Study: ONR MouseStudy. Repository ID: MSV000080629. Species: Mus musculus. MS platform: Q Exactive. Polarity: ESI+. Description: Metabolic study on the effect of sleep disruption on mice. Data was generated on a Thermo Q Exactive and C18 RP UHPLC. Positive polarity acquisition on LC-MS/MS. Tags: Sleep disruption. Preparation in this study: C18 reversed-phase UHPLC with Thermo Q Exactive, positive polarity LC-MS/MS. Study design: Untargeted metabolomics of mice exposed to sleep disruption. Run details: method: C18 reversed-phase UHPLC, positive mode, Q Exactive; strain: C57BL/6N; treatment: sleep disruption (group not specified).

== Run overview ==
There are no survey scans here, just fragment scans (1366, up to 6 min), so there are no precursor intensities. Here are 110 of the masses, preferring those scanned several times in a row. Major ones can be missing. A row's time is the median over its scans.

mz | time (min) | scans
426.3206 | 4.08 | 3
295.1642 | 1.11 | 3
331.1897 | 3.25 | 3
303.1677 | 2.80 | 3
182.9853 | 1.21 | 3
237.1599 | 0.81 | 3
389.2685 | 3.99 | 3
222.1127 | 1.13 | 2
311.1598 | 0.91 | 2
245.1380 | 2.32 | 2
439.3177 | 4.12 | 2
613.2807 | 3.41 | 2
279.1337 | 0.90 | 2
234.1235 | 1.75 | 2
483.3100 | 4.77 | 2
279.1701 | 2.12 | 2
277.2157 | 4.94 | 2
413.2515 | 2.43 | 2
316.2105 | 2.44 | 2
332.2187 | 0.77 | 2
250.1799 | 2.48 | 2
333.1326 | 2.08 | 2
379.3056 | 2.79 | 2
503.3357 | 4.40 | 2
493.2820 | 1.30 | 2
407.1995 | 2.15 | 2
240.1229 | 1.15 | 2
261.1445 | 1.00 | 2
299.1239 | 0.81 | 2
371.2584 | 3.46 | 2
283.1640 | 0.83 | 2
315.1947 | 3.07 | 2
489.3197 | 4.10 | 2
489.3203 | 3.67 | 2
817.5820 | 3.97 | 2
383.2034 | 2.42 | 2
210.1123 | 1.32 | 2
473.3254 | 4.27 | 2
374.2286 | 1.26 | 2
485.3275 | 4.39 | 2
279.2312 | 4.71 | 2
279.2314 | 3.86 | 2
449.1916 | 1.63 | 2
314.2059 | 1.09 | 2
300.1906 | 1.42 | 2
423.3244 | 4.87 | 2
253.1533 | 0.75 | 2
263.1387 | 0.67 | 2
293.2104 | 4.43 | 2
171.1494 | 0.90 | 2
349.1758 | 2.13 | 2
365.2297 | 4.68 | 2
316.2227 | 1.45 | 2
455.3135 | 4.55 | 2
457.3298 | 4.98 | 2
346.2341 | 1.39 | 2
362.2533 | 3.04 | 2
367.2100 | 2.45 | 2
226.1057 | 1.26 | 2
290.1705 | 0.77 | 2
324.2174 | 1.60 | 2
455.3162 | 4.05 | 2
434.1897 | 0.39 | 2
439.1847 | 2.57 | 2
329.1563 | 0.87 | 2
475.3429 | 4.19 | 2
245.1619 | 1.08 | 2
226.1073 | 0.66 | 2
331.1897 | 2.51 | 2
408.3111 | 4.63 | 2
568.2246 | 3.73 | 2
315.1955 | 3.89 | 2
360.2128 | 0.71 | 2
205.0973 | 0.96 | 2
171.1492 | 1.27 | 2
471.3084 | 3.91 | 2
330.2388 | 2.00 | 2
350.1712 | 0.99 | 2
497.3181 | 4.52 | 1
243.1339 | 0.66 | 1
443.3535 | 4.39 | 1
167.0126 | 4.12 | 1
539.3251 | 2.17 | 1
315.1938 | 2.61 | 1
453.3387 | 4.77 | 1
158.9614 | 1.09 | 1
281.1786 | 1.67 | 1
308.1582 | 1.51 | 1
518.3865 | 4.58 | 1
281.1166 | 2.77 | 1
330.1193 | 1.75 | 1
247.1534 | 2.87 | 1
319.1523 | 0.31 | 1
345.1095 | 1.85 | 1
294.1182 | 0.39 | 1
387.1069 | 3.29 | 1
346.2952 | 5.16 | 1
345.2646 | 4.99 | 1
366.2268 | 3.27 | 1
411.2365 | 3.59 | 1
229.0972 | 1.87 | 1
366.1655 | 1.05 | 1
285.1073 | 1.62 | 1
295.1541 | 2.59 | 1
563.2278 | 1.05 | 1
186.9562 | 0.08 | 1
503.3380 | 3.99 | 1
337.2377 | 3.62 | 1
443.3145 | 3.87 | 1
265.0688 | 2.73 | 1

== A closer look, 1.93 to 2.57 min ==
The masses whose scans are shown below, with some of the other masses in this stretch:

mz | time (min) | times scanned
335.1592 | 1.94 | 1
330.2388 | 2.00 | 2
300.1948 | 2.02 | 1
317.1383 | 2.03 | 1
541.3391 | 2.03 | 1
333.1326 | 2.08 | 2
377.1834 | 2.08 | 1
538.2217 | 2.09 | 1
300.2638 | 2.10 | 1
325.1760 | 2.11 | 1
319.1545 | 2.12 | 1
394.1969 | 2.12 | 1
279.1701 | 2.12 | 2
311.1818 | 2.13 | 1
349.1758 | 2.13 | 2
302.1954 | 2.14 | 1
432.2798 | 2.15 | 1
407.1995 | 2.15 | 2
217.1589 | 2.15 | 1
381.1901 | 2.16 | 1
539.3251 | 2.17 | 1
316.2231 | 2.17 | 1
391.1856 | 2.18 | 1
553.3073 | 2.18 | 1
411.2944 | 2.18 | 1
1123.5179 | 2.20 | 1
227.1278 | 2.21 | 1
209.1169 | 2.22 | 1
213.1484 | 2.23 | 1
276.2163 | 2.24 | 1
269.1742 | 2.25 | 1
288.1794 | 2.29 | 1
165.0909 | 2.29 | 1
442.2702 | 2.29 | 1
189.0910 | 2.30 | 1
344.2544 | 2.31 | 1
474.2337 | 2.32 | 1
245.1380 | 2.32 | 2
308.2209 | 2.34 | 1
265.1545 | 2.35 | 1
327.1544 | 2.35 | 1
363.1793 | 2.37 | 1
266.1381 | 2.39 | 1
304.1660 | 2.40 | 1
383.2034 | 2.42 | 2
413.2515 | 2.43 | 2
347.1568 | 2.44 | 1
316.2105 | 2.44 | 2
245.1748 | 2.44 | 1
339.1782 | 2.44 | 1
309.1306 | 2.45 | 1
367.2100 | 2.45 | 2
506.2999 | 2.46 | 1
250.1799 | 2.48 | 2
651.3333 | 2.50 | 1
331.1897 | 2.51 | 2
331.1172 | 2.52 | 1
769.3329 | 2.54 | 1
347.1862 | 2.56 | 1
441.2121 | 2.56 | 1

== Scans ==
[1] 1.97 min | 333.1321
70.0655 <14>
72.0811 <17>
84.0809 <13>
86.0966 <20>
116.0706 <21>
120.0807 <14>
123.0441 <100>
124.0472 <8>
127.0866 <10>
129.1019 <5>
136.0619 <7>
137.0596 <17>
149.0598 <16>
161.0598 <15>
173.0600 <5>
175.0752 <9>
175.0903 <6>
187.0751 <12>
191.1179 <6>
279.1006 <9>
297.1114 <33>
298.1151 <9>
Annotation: Precursor loses 2 H2O to 297.1114, C6H10O4 to 187.0751. By mass alone: 120.0807 C8H10N+, 116.0706 C5H10NO2+, 86.0966 C5H12N+, 84.0809 C5H10N+, 72.0811 C4H10N+, 70.0655 C4H8N+. Often a marker: 86.0966 (leucine or isoleucine immonium); isomers are possible.

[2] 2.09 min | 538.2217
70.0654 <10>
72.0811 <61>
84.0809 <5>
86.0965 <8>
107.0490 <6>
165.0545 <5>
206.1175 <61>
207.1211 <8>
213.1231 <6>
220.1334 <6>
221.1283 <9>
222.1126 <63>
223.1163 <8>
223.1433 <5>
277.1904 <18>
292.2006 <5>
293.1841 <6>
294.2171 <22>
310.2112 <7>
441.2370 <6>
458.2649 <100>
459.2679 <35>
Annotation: Ion C25H36N3O8S+, likely [M+H]+ of C25H35N3O8S; structure open. Estimated probability 0.93.
Peaks:
- 70.0654 C4H8N+
- 72.0811 C4H10N+
- 84.0809 C5H10N+
- 86.0965 C5H12N+
- 107.0490 C7H7O+
- 165.0545 C9H9O3+
- 206.1175 C12H16NO2+
- 213.1231 C10H17N2O3+
- 220.1334 C13H18NO2+
- 221.1283 C12H17N2O2+
- 222.1126 C12H16NO3+
- 223.1433 C12H19N2O2+
- 277.1904 C16H25N2O2+
- 292.2006 C16H26N3O2+
- 294.2171 C16H28N3O2+
- 310.2112 C16H28N3O3+
- 441.2370 C25H33N2O5+ (H3NO3S lost)
- 458.2649 C25H36N3O5+ (SO3 lost)

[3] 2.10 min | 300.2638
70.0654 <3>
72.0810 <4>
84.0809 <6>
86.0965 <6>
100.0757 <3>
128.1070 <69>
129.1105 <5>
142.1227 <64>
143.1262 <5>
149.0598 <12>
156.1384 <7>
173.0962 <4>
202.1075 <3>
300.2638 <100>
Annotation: Formula only (level 4): C16H33N3O2, [M+H]+.
Peaks:
- 70.0654 C4H8N+
- 72.0810 C4H10N+
- 84.0809 C5H10N+
- 86.0965 C5H12N+
- 100.0757 C5H10NO+
- 128.1070 C7H14NO+ (C9H20N2O lost)
- 142.1227 C8H16NO+ (C8H18N2O lost)
- 149.0598 C9H9O2+
- 156.1384 C9H18NO+ (C7H16N2O lost)
- 300.2638 C16H34N3O2+ precursor

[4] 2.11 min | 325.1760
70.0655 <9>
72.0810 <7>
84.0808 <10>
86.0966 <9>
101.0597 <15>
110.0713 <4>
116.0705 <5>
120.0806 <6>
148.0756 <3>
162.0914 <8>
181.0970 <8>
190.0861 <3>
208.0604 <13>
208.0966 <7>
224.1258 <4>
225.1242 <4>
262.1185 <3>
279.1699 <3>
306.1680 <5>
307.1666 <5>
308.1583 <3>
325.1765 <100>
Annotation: Tentative composition C16H25N2O5+. This ion alone may not settle the call. Estimated probability 0.54.
Peaks:
- 70.0655 C4H8N+
- 72.0810 C4H10N+
- 84.0808 C5H10N+
- 86.0966 C5H12N+
- 101.0597 C5H9O2+
- 116.0705 C5H10NO2+
- 120.0806 C8H10N+
- 148.0756 C9H10NO+ (C7H15NO4 lost)
- 162.0914 C10H12NO+ (C6H13NO4 lost)
- 181.0970 C9H13N2O2+ (C7H12O3 lost)
- 190.0861 C11H12NO2+ (C5H13NO3 lost)
- 208.0604 C10H10NO4+ (C6H15NO lost)
- 208.0966 C11H14NO3+ (C5H11NO2 lost)
- 225.1242 C11H17N2O3+ (C5H8O2 lost)
- 262.1185 C15H18O4+•
- 279.1699 C15H23N2O3+ (CH2O2 lost)
- 307.1666 C16H23N2O4+ (H2O lost)
- 325.1765 C16H25N2O5+ precursor

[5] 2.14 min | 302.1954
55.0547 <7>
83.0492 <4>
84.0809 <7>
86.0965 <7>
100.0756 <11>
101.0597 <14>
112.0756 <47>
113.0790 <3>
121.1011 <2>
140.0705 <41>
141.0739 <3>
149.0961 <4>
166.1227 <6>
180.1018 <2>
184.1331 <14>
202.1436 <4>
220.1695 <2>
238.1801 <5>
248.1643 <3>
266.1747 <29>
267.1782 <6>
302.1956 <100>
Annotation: Ion C15H28NO5+, likely [M+H]+ of C15H27NO5; structure open. Estimated probability 0.91.
Peaks:
- 55.0547 C4H7+
- 83.0492 C5H7O+
- 84.0809 C5H10N+
- 86.0965 C5H12N+
- 100.0756 C5H10NO+
- 101.0597 C5H9O2+
- 112.0756 C6H10NO+ (C9H18O4 lost)
- 140.0705 C7H10NO2+ (C8H18O3 lost)
- 149.0961 C10H13O+
- 166.1227 C10H16NO+ (C5H12O4 lost)
- 184.1331 C10H18NO2+ (C5H10O3 lost)
- 202.1436 C10H20NO3+ (C5H8O2 lost)
- 220.1695 C14H22NO+
- 238.1801 C14H24NO2+ (CH2O2 + H2O lost)
- 248.1643 C15H22NO2+ (3 H2O lost)
- 266.1747 C15H24NO3+ (2 H2O lost)
- 302.1956 C15H28NO5+ precursor

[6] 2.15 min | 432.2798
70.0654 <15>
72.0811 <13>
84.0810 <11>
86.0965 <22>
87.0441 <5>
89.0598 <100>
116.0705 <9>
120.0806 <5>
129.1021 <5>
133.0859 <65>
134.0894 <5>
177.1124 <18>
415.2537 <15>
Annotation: Ion formula C18H42NO10+; adduct and structure open. Estimated probability 1.00.
Peaks:
- 87.0441 C4H7O2+
- 89.0598 C4H9O2+
- 133.0859 C6H13O3+
- 177.1124 C8H17O4+
- 415.2537 C18H39O10+ (NH3 lost)

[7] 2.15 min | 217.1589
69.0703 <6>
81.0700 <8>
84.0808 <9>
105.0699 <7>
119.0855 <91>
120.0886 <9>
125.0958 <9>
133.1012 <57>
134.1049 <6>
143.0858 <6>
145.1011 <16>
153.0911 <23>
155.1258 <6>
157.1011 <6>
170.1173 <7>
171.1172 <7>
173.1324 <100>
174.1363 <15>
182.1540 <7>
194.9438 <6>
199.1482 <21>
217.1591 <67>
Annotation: Ion formula C15H21O+; adduct and structure open. Estimated probability 1.00.
Peaks:
- 69.0703 C5H9+ (C10H12O lost)
- 81.0700 C6H9+ (C9H12O lost)
- 105.0699 C8H9+ (C7H12O lost)
- 119.0855 C9H11+ (C6H10O lost)
- 125.0958 C8H13O+ (C7H8 lost)
- 133.1012 C10H13+ (C5H8O lost)
- 143.0858 C11H11+ (C4H10O lost)
- 145.1011 C11H13+ (C4H8O lost)
- 157.1011 C12H13+ (C3H8O lost)
- 171.1172 C13H15+ (C2H6O lost)
- 173.1324 C13H17+ (C2H4O lost)
- 199.1482 C15H19+ (H2O lost)
- 217.1591 C15H21O+ precursor

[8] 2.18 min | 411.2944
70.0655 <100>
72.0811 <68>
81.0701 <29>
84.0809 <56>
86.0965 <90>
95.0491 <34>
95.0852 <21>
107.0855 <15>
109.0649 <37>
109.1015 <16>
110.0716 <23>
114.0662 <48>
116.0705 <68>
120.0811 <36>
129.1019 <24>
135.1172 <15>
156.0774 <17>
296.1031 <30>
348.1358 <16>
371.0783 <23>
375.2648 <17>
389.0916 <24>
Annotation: Tentative composition C21H39N4O4+. This ion alone may not settle the call. Estimated probability 0.54.
Peaks:
- 70.0655 C4H8N+
- 72.0811 C4H10N+
- 81.0701 C6H9+
- 84.0809 C5H10N+
- 86.0965 C5H12N+
- 95.0491 C6H7O+
- 95.0852 C7H11+
- 107.0855 C8H11+
- 109.0649 C7H9O+
- 109.1015 C8H13+
- 110.0716 C5H8N3+
- 114.0662 C4H8N3O+
- 116.0705 C5H10NO2+
- 120.0811 C8H10N+
- 129.1019 C6H13N2O+
- 135.1172 C10H15+
- 156.0774 C6H10N3O2+

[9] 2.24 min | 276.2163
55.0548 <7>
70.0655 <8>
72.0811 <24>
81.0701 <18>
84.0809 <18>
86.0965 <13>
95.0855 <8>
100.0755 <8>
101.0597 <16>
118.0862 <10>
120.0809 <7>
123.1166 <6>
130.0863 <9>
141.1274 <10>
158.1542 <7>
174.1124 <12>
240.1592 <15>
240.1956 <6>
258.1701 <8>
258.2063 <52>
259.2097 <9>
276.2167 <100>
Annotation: Ion C14H30NO4+, likely [M+H]+ of C14H29NO4; structure open. Estimated probability 0.77.
Peaks:
- 55.0548 C4H7+
- 70.0655 C4H8N+
- 72.0811 C4H10N+
- 81.0701 C6H9+
- 84.0809 C5H10N+ (C9H20O4 lost)
- 86.0965 C5H12N+ (C9H18O4 lost)
- 95.0855 C7H11+
- 100.0755 C5H10NO+ (C9H20O3 lost)
- 101.0597 C5H9O2+ (C9H21NO2 lost)
- 118.0862 C5H12NO2+ (C9H18O2 lost)
- 120.0809 C8H10N+
- 123.1166 C9H15+
- 130.0863 C6H12NO2+ (C8H18O2 lost)
- 141.1274 C9H17O+ (C5H13NO3 lost)
- 158.1542 C9H20NO+ (C5H10O3 lost)
- 174.1124 C8H16NO3+ (C6H14O lost)
- 240.1956 C14H26NO2+ (2 H2O lost)
- 258.2063 C14H28NO3+ (H2O lost)
- 276.2167 C14H30NO4+ precursor

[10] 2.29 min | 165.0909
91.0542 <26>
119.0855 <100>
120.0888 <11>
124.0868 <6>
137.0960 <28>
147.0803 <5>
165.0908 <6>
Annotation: Ion formula C10H13O2+; adduct and structure open. Estimated probability 1.00.
Peaks:
- 91.0542 C7H7+ (C3H6O2 lost)
- 119.0855 C9H11+ (CH2O2 lost)
- 137.0960 C9H13O+ (CO lost)
- 147.0803 C10H11O+ (H2O lost)
- 165.0908 C10H13O2+ precursor

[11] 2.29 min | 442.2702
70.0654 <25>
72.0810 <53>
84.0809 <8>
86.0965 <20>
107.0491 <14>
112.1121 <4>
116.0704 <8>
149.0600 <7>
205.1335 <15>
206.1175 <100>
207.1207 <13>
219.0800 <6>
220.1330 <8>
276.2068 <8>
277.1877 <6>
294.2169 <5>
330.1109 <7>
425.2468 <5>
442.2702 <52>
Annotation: Ion C25H36N3O4+, likely [M+H]+ of C25H35N3O4; structure open. Estimated probability 0.94.
Peaks:
- 70.0654 C4H8N+
- 72.0810 C4H10N+
- 84.0809 C5H10N+
- 86.0965 C5H12N+
- 107.0491 C7H7O+
- 112.1121 C7H14N+
- 116.0704 C5H10NO2+
- 149.0600 C9H9O2+
- 205.1335 C12H17N2O+
- 206.1175 C12H16NO2+
- 219.0800 C16H11O+
- 220.1330 C13H18NO2+
- 276.2068 C16H26N3O+ (C9H10O3 lost)
- 294.2169 C16H28N3O2+ (C9H8O2 lost)
- 442.2702 C25H36N3O4+ precursor
Structure candidates for C25H35N3O4 [M+H]+, most likely first:
- NCCCCN(CCCNC(=O)CCc1ccc(O)cc1)C(=O)CCc1ccc(O)cc1 (in silico) (0.17)
- O=C(CCc1ccc(O)cc1)NCCCCNCCCNC(=O)CCc1ccc(O)cc1 (in silico) (0.03)
- other (0.80)

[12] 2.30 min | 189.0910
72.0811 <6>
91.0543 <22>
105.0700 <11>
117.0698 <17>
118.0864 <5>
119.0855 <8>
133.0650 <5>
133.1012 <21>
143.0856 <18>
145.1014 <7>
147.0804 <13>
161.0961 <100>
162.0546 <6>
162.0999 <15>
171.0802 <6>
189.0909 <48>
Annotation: Ion formula C12H13O2+; adduct and structure open. Estimated probability 1.00.
Peaks:
- 91.0543 C7H7+ (C5H6O2 lost)
- 105.0700 C8H9+ (C4H4O2 lost)
- 117.0698 C9H9+ (C3H4O2 lost)
- 119.0855 C9H11+ (C3H2O2 lost)
- 133.0650 C9H9O+ (C3H4O lost)
- 133.1012 C10H13+ (C2O2 lost)
- 143.0856 C11H11+ (CH2O2 lost)
- 145.1014 C11H13+ (CO2 lost)
- 147.0804 C10H11O+ (C2H2O lost)
- 161.0961 C11H13O+ (CO lost)
- 171.0802 C12H11O+ (H2O lost)
- 189.0909 C12H13O2+ precursor

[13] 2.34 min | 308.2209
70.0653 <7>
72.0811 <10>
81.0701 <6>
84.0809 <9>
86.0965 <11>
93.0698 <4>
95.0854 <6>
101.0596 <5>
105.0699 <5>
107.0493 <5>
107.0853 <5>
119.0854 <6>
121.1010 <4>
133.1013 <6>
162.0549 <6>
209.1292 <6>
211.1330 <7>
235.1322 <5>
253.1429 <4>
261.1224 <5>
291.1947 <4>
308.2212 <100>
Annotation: Ion formula C18H30NO3+; adduct and structure open. Estimated probability 0.94.
Peaks:
- 70.0653 C4H8N+
- 72.0811 C4H10N+
- 81.0701 C6H9+
- 84.0809 C5H10N+
- 86.0965 C5H12N+
- 93.0698 C7H9+
- 95.0854 C7H11+
- 101.0596 C5H9O2+
- 105.0699 C8H9+
- 107.0493 C7H7O+
- 107.0853 C8H11+
- 119.0854 C9H11+ (C9H19NO3 lost)
- 133.1013 C10H13+ (C8H17NO3 lost)
- 162.0549 C9H8NO2+
- 211.1330 C12H19O3+ (C6H11N lost)
- 235.1322 C14H19O3+ (C4H11N lost)
- 291.1947 C18H27O3+ (NH3 lost)
- 308.2212 C18H30NO3+ precursor

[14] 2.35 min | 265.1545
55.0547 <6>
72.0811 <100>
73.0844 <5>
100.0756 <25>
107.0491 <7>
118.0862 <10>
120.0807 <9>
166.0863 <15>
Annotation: Ion C14H21N2O3+, likely [M+H]+ of C14H20N2O3; structure open. Estimated probability 0.99. Class: Carboxylic acids and derivatives.
Peaks:
- 55.0547 C4H7+
- 72.0811 C4H10N+ (C10H11NO3 lost)
- 100.0756 C5H10NO+ (C9H11NO2 lost)
- 107.0491 C7H7O+ (C7H14N2O2 lost)
- 118.0862 C5H12NO2+ (C9H9NO lost)
- 120.0807 C8H10N+ (C6H11NO3 lost)
- 166.0863 C9H12NO2+ (C5H9NO lost)
Structure candidates for C14H20N2O3 [M+H]+, most likely first:
- Valylphenylalanine, CC(C)C(N)C(=O)NC(Cc1ccccc1)C(=O)O (0.39)
- other (0.61)

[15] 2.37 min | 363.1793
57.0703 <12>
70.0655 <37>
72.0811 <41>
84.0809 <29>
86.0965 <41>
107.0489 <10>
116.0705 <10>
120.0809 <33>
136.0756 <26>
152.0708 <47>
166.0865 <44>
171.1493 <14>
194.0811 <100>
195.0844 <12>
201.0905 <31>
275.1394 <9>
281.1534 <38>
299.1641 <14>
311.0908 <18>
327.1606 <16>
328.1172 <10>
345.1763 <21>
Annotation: Precursor loses CH2O2 + H2O to 299.1641. By mass alone: 120.0809 C8H10N+, 116.0705 C5H10NO2+, 86.0965 C5H12N+, 84.0809 C5H10N+, 72.0811 C4H10N+, 70.0655 C4H8N+, 57.0703 C4H9+. Often a marker: 120.0809 (phenylalanine immonium), 86.0965 (leucine or isoleucine immonium), 84.0809 (lysine or pipecolate immonium); isomers are possible.

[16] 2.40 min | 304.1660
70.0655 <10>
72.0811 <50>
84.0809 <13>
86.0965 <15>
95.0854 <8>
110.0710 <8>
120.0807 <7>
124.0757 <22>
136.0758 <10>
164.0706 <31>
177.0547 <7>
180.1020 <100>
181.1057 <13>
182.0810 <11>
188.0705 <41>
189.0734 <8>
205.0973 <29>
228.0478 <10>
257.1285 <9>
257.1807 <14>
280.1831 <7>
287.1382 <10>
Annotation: Ion C16H22N3O3+, likely [M+NH4]+ of C16H18N2O3; structure open. Estimated probability 0.72.
Peaks:
- 70.0655 C4H8N+
- 72.0811 C4H10N+
- 84.0809 C5H10N+
- 86.0965 C5H12N+
- 95.0854 C7H11+
- 110.0710 C5H8N3+ (C11H14O3 lost)
- 120.0807 C8H10N+ (C8H12N2O3 lost)
- 124.0757 C7H10NO+ (C9H12N2O2 lost)
- 136.0758 C8H10NO+ (C8H12N2O2 lost)
- 164.0706 C9H10NO2+ (C7H12N2O lost)
- 177.0547 C10H9O3+ (C6H13N3 lost)
- 180.1020 C10H14NO2+ (C6H8N2O lost)
- 182.0810 C9H12NO3+ (C7H10N2 lost)
- 188.0705 C11H10NO2+ (C5H12N2O lost)
- 205.0973 C11H13N2O2+ (C5H9NO lost)
- 257.1285 C15H17N2O2+ (CH5NO lost)
- 287.1382 C16H19N2O3+ (NH3 lost)

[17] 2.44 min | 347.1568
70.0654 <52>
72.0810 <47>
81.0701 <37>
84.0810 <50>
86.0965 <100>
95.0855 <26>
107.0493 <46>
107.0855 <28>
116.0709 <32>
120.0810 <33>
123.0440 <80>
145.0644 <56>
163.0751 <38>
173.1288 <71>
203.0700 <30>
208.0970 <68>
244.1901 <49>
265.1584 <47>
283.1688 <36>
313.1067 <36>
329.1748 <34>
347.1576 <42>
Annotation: By mass alone: 120.0810 C8H10N+, 116.0709 C5H10NO2+, 107.0855 C8H11+, 95.0855 C7H11+, 86.0965 C5H12N+, 84.0810 C5H10N+, 81.0701 C6H9+, 72.0810 C4H10N+, 70.0654 C4H8N+. Often a marker: 120.0810 (phenylalanine immonium), 86.0965 (leucine or isoleucine immonium), 84.0810 (lysine or pipecolate immonium); isomers are possible.

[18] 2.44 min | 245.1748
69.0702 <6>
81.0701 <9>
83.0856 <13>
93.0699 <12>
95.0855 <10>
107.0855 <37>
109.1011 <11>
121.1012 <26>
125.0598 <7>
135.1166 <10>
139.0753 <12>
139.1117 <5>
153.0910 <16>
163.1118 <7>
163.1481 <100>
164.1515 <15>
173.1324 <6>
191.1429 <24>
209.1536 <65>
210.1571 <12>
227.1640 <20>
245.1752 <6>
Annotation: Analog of 3-hydroxylauric acid (CCCCCCCCCC(O)CC(=O)O); mass difference +27.9949, +CO. 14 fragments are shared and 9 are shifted. That gives C13H24O4 ([M+H]+). The scaffold is a hypothesis.
Peaks:
- 81.0701 C6H9+ (C7H16O4 lost)
- 83.0856 C6H11+ (C7H14O4 lost)
- 93.0699 C7H9+
- 95.0855 C7H11+ (C6H14O4 lost)
- 107.0855 C8H11+
- 109.1011 C8H13+ (C5H12O4 lost)
- 125.0598 C7H9O2+
- 135.1166 C10H15+
- 139.1117 C9H15O+ (C4H10O3 lost)
- 163.1118 C11H15O+
- 163.1481 C12H19+
- 191.1429 C13H19O+ (3 H2O lost)
- 209.1536 C13H21O2+ (2 H2O lost)
- 227.1640 C13H23O3+ (H2O lost)
- 245.1752 C13H25O4+ precursor

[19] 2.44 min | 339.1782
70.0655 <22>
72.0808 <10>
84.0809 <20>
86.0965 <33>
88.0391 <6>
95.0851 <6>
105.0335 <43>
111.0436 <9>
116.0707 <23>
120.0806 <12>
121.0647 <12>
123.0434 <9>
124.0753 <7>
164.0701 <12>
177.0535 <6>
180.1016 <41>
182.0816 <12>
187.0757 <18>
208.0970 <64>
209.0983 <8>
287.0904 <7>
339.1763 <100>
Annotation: By mass alone: 120.0806 C8H10N+, 116.0707 C5H10NO2+, 95.0851 C7H11+, 88.0391 C3H6NO2+, 86.0965 C5H12N+, 84.0809 C5H10N+, 72.0808 C4H10N+, 70.0655 C4H8N+. Often a marker: 120.0806 (phenylalanine immonium), 86.0965 (leucine or isoleucine immonium), 84.0809 (lysine or pipecolate immonium); isomers are possible.

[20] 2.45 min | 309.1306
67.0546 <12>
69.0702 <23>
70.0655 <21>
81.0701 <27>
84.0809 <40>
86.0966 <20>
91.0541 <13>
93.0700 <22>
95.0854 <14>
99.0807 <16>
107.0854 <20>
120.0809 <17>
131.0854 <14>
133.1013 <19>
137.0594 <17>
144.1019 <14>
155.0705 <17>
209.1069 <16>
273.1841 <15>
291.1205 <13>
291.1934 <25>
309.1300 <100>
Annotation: Precursor loses H2O to 291.1205. By mass alone: 155.0705 C8H11O3+, 133.1013 C10H13+, 131.0854 C10H11+, 120.0809 C8H10N+, 107.0854 C8H11+, 99.0807 C6H11O+, 95.0854 C7H11+, 93.0700 C7H9+, 91.0541 C7H7+, 86.0966 C5H12N+, 84.0809 C5H10N+, 81.0701 C6H9+, 70.0655 C4H8N+, 69.0702 C5H9+, 67.0546 C5H7+. Often a marker: 120.0809 (phenylalanine immonium), 91.0541 (benzyl or tropylium), 86.0966 (leucine or isoleucine immonium); isomers are possible.

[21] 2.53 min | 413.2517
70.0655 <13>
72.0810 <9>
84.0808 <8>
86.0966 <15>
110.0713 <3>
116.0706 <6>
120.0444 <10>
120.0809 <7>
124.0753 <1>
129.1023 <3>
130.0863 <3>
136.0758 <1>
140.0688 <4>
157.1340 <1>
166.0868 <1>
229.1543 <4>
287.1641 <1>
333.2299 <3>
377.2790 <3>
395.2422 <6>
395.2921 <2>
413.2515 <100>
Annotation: Precursor loses H2O to 395.2422. By mass alone: 157.1340 C8H17N2O+, 120.0809 C8H10N+, 116.0706 C5H10NO2+, 86.0966 C5H12N+, 84.0808 C5H10N+, 72.0810 C4H10N+, 70.0655 C4H8N+. Often a marker: 120.0809 (phenylalanine immonium), 86.0966 (leucine or isoleucine immonium), 84.0808 (lysine or pipecolate immonium); isomers are possible.

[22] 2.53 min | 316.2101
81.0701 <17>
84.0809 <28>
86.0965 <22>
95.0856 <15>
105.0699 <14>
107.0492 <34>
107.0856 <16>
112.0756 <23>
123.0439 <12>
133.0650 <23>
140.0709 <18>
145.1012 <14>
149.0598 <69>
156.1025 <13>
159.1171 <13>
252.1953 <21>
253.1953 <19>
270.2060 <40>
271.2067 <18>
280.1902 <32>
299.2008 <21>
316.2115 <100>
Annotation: Tentative composition C16H30NO5+. This scan alone may not settle the call. Estimated probability 0.67.
Peaks:
- 81.0701 C6H9+
- 84.0809 C5H10N+
- 86.0965 C5H12N+
- 95.0856 C7H11+
- 105.0699 C8H9+
- 107.0492 C7H7O+
- 107.0856 C8H11+
- 112.0756 C6H10NO+
- 123.0439 C7H7O2+
- 133.0650 C9H9O+
- 140.0709 C7H10NO2+ (C9H20O3 lost)
- 145.1012 C11H13+
- 149.0598 C9H9O2+
- 156.1025 C8H14NO2+ (C8H16O3 lost)
- 159.1171 C12H15+
- 252.1953 C15H26NO2+ (CH2O2 + H2O lost)
- 270.2060 C15H28NO3+ (CH2O2 lost)
- 280.1902 C16H26NO3+ (2 H2O lost)
- 316.2115 C16H30NO5+ precursor

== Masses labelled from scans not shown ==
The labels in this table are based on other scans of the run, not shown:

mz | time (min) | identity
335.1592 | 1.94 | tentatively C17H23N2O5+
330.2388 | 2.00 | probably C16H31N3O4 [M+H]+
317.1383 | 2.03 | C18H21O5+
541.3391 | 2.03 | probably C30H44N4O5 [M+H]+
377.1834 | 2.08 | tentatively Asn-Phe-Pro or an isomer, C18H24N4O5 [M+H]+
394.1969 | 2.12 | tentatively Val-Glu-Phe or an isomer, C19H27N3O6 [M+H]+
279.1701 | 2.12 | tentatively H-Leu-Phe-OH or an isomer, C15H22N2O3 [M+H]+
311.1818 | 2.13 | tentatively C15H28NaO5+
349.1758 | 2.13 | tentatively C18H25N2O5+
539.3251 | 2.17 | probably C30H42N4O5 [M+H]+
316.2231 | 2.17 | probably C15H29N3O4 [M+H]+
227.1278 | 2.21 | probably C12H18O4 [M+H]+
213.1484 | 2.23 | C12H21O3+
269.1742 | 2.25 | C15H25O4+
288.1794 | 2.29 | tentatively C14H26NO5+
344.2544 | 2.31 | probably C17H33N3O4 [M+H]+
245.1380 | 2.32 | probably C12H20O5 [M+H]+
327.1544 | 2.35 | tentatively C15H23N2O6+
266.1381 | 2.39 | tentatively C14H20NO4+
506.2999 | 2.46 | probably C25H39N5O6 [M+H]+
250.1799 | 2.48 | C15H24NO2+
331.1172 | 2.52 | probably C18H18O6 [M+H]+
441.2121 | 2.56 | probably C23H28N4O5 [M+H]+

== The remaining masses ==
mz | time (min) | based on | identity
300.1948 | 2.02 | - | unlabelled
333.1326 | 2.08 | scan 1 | unlabelled
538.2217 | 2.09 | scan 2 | probably C25H35N3O8S [M+H]+
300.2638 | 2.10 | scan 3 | probably C16H33N3O2 [M+H]+
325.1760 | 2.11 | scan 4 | tentatively C16H25N2O5+
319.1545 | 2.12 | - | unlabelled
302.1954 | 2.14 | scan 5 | probably C15H27NO5 [M+H]+
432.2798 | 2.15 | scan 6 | C18H42NO10+
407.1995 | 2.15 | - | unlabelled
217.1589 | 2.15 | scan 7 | C15H21O+
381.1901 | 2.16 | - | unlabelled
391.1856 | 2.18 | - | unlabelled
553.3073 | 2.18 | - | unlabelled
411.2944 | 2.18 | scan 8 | tentatively C21H39N4O4+
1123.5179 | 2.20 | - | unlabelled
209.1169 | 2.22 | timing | probably [M+H-H2O]+ of the molecule that gives 227.1278 (C12H18O4)
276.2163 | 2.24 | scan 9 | probably C14H29NO4 [M+H]+
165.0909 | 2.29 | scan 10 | C10H13O2+
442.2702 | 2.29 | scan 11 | probably C25H35N3O4 [M+H]+
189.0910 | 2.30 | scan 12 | C12H13O2+
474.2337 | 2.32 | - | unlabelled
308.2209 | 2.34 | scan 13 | C18H30NO3+
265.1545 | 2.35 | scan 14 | probably C14H20N2O3 [M+H]+
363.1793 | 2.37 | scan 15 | unlabelled
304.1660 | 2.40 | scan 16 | probably C16H18N2O3 [M+NH4]+
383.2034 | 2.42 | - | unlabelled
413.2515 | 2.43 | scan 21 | unlabelled
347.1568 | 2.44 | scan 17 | unlabelled
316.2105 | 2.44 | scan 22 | tentatively C16H30NO5+
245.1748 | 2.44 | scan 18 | probably C13H24O4 [M+H]+
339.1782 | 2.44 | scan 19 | unlabelled
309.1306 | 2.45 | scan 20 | unlabelled
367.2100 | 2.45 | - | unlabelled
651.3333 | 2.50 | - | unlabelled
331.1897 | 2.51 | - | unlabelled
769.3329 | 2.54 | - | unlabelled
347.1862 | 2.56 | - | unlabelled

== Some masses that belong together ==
- At 2.21 min, 2 masses probably come from one molecule, C12H18O4: 227.1278 [M+H]+ and 209.1169 [M+H-H2O]+.